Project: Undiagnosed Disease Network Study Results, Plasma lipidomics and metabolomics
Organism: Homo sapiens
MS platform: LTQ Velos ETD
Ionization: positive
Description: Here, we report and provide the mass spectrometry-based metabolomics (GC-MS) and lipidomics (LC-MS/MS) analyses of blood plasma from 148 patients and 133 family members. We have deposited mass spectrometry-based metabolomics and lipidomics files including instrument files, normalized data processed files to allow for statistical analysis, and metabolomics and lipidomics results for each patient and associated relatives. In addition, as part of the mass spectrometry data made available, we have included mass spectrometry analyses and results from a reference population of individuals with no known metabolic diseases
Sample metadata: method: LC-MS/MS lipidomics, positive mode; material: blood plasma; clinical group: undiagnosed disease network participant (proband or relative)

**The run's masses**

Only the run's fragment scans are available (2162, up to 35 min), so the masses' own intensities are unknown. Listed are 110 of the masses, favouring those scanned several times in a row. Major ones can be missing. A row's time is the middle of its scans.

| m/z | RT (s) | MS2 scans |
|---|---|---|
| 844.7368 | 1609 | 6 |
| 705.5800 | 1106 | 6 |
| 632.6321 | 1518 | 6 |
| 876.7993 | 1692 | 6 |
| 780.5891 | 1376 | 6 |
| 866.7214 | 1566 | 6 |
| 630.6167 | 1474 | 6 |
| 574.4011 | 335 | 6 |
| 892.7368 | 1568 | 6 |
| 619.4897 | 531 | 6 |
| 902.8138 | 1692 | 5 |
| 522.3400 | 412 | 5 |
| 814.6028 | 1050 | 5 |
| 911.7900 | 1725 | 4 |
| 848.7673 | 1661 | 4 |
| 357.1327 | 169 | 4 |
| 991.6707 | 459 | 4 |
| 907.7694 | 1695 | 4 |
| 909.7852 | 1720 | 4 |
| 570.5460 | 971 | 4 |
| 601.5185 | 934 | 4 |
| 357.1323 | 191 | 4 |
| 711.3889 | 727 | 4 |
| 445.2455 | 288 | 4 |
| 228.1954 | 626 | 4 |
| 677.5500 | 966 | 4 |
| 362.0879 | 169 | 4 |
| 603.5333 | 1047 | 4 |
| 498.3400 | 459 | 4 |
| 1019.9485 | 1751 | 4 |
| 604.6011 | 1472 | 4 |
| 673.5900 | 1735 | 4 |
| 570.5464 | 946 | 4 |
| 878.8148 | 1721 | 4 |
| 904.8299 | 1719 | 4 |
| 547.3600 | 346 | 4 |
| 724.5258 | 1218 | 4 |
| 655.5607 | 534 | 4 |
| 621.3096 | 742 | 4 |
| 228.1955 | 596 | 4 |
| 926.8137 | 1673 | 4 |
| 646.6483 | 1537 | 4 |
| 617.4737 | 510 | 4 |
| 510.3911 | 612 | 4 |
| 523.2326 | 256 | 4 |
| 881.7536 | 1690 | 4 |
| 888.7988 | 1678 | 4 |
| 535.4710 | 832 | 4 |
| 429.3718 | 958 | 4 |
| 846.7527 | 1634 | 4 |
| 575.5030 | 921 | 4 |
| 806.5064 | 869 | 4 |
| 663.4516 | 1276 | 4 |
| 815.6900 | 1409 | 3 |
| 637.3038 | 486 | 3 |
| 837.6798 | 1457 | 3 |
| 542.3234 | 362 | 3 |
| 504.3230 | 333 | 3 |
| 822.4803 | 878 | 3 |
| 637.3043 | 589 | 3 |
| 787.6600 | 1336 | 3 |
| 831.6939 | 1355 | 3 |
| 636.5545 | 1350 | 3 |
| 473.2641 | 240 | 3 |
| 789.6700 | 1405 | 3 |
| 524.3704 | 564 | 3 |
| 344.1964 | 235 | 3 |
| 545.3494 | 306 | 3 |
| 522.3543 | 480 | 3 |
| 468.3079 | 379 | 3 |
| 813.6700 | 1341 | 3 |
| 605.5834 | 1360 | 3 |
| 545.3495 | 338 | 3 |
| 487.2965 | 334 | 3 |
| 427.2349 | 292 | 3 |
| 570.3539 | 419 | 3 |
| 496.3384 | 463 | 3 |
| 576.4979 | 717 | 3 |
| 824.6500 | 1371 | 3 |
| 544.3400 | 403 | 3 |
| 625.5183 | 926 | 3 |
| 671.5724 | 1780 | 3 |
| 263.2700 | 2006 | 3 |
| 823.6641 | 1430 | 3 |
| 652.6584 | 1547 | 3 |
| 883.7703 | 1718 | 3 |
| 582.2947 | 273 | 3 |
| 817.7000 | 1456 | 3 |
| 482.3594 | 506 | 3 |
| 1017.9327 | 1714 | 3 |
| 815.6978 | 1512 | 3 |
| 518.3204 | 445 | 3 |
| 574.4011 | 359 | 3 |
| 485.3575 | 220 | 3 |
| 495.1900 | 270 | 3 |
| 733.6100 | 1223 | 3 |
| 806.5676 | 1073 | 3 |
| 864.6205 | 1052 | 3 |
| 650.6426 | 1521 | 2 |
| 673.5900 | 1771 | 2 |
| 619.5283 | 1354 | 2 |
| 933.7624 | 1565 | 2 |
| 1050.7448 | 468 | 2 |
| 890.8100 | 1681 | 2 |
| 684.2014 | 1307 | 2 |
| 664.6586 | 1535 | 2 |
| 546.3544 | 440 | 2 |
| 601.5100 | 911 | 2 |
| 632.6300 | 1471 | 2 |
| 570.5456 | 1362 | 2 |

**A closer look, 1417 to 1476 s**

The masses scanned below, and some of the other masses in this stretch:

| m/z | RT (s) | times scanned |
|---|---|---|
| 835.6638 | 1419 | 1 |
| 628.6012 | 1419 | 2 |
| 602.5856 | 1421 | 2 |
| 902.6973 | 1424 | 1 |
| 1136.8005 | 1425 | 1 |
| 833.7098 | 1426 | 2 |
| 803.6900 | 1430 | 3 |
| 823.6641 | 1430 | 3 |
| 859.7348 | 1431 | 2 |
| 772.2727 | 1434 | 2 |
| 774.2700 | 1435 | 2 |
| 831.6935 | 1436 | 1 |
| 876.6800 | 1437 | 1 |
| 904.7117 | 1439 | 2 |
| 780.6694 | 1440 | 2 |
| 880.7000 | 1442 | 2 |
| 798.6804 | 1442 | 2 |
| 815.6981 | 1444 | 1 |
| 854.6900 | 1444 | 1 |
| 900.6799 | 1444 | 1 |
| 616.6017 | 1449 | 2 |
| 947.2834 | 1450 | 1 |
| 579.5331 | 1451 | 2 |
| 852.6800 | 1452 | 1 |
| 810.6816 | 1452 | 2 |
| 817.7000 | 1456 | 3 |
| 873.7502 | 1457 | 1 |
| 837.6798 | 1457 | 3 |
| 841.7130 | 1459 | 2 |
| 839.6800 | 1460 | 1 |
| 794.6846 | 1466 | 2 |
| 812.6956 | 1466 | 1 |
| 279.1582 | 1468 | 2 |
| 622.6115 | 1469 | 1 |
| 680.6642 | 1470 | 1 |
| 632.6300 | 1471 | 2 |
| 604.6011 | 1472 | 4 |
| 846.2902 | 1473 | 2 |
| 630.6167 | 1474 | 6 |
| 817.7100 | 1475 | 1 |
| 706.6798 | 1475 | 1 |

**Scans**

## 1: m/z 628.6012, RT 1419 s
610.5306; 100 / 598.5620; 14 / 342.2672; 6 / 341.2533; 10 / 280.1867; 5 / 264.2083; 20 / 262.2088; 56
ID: The ion is C42H78NO2+. This scan alone may not settle the call. Much of the strong signal is not assigned to this ion.

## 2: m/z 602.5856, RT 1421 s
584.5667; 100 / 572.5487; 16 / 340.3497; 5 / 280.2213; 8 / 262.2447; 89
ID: The ion is C40H76NO2+. This scan alone may not settle the call.

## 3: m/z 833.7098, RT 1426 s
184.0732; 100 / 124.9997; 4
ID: Tentatively the lipid PC O-39:1 (C47H94NO7P, [M+NH4]+). This scan alone may not settle the call. Estimated probability 0.67.
Annotated peaks: m/z 124.9997 C2H6O4P+ | m/z 184.0732 C5H15NO4P+

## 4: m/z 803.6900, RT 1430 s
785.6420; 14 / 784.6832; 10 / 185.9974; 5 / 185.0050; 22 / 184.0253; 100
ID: Tentative composition C46H94N2O6P+. What was isolated is the M+2 isotope of that ion.

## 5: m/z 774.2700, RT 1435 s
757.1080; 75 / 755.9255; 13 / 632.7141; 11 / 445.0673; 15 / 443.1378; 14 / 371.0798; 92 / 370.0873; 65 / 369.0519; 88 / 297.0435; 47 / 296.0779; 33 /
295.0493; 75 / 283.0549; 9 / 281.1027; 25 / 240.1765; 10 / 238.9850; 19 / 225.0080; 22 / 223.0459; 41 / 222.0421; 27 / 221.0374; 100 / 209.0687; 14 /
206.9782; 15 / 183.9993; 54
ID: Reads as siloxane background ion. This scan alone may not settle the call. Estimated probability 0.93.

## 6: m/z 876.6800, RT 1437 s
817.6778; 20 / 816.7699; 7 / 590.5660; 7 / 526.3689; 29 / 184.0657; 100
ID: Tentative composition C50H96NNaO7P+. This ion alone may not settle the call.

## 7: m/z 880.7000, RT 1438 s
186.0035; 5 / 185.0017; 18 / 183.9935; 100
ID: Tentatively the lipid PC O-44:5 (C52H96NO7P, [M+H]+). What was isolated is the M+2 isotope of that ion. Estimated probability 0.56.

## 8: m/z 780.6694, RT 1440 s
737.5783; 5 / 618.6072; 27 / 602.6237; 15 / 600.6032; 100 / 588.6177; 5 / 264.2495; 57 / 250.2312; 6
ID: Tentative composition C47H90NO7+.

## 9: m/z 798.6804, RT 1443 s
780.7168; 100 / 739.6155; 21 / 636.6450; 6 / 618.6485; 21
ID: The ion is C47H92NO8+. This scan alone may not settle the call. Much of the strong signal is not assigned to this ion.

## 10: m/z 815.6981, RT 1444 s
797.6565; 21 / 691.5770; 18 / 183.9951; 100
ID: The ion is C47H96N2O6P+.

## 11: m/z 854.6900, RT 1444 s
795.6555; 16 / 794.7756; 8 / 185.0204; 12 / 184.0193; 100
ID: Tentative composition C50H95NO7P+. What was isolated is the M+2 isotope of that ion.

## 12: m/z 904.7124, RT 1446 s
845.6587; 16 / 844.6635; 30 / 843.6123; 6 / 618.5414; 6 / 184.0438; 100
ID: Tentative composition C54H99NO7P+. This scan alone may not settle the call. Estimated probability 0.75.

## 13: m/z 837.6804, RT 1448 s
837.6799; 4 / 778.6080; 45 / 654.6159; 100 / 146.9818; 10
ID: Probably SM 42:1;O2, C47H95N2O6P, as [M+Na]+. Estimated probability 0.83.
Annotated peaks: m/z 146.9818 C2H5NaO4P+ | m/z 778.6080 C44H86NNaO6P+ (loss of C3H9N) | m/z 837.6799 precursor

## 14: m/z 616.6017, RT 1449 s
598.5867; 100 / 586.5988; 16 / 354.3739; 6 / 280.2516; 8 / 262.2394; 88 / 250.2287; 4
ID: The ion is C41H78NO2+. This scan alone may not settle the call.

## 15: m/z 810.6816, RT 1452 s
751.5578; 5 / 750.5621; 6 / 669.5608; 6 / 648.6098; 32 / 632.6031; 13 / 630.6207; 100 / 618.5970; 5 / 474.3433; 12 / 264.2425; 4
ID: The ion is C48H92NO8+. This scan alone may not settle the call.

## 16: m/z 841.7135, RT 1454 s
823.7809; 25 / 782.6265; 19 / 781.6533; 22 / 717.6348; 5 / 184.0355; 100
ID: Tentative composition C49H98N2O6P+. This scan alone may not settle the call.

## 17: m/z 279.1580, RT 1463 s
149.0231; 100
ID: C16H23O4+; most likely C16H22O4 as [M+H]+. No structure assigned. Estimated probability 0.77. Likely class: Benzene and substituted derivatives.
Structure candidates for C16H22O4 [M+H]+, most likely first: Dibutyl phthalate, CCCCOC(=O)c1ccccc1C(=O)OCCCC, p=27% | Diisobutyl phthalate, CC(C)COC(=O)c1ccccc1C(=O)OCC(C)C, p=6% | Octyl hydrogen phthalate, CCCCCCCCOC(=O)c1ccccc1C(=O)O, p=6% | none of these, p=61%
Annotated peaks: m/z 149.0231 C8H5O3+

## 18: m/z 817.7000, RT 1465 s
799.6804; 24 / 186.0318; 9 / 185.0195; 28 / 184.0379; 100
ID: Tentative composition C47H96N2O6P+. What was isolated is the M+2 isotope of that ion.

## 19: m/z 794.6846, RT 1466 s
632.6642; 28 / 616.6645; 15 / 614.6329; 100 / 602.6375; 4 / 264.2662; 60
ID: The ion is C48H92NO7+. This scan alone may not settle the call.

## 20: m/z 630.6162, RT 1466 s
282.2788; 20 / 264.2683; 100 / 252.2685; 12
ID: Tentatively the lipid Cer 42:2;O2 (C42H81NO3, [M+H-H2O]+). Estimated probability 0.67.
Annotated peaks: m/z 252.2685 C17H34N+ | m/z 264.2683 C18H34N+ | m/z 282.2788 C18H36NO+

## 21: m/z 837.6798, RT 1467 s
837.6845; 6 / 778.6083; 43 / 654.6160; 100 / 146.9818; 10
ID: Probably SM 42:1;O2, C47H95N2O6P, as [M+Na]+. Estimated probability 0.83.
Annotated peaks: m/z 146.9818 C2H5NaO4P+ | m/z 778.6083 C44H86NNaO6P+ (loss of C3H9N) | m/z 837.6845 precursor

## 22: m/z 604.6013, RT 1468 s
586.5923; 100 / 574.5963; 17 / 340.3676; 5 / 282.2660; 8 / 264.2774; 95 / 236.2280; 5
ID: Probably Cer 40:1;O2, C40H79NO3, as [M+H-H2O]+.

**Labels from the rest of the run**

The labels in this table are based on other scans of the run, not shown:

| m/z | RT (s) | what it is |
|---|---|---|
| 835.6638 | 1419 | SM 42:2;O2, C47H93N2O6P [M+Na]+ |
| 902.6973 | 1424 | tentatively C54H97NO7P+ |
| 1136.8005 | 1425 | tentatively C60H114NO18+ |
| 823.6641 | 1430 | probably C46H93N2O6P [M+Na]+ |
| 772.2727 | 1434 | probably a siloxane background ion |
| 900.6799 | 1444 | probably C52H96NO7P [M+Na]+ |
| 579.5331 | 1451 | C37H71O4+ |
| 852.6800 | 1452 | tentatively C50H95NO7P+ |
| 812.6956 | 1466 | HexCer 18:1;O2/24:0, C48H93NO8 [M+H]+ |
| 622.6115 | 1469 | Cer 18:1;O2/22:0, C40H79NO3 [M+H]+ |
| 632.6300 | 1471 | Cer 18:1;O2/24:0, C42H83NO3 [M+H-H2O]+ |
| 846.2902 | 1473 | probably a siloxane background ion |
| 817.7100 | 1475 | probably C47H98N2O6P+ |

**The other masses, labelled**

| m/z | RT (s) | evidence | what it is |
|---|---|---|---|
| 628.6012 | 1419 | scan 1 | probably C42H78NO2+ (the spectrum may be mixed) |
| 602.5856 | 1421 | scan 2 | probably C40H76NO2+ |
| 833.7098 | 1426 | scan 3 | tentatively PC O-39:1, C47H94NO7P [M+NH4]+ |
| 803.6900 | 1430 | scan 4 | perhaps an isotope peak of C46H94N2O6P+ |
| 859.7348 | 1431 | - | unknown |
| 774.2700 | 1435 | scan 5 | probably a siloxane background ion |
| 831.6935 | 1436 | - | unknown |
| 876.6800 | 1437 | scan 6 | tentatively C50H96NNaO7P+ |
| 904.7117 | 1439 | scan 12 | tentatively C54H99NO7P+ |
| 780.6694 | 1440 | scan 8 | tentatively C47H90NO7+ |
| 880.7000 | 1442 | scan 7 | perhaps an isotope peak of C52H97NO7P+ |
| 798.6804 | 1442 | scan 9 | probably C47H92NO8+ (the spectrum may be mixed) |
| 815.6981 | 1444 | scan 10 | probably C47H96N2O6P+ |
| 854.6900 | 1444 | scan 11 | perhaps an isotope peak of C50H95NO7P+ |
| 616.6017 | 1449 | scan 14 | probably C41H78NO2+ |
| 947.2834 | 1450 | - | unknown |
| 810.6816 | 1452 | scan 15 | probably C48H92NO8+ |
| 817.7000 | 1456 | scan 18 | perhaps an isotope peak of C47H96N2O6P+ |
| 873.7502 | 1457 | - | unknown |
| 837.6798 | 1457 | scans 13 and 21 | likely SM 42:1;O2, C47H95N2O6P [M+Na]+ |
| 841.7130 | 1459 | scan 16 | tentatively C49H98N2O6P+ |
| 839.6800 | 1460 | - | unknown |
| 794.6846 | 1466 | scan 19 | probably C48H92NO7+ |
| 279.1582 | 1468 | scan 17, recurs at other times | probably C16H22O4 [M+H]+ (perhaps background, or a peak's tail) |
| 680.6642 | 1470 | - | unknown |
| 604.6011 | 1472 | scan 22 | likely Cer 40:1;O2, C40H79NO3 [M+H-H2O]+ |
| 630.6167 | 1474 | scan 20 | tentatively Cer 42:2;O2, C42H81NO3 [M+H-H2O]+ |
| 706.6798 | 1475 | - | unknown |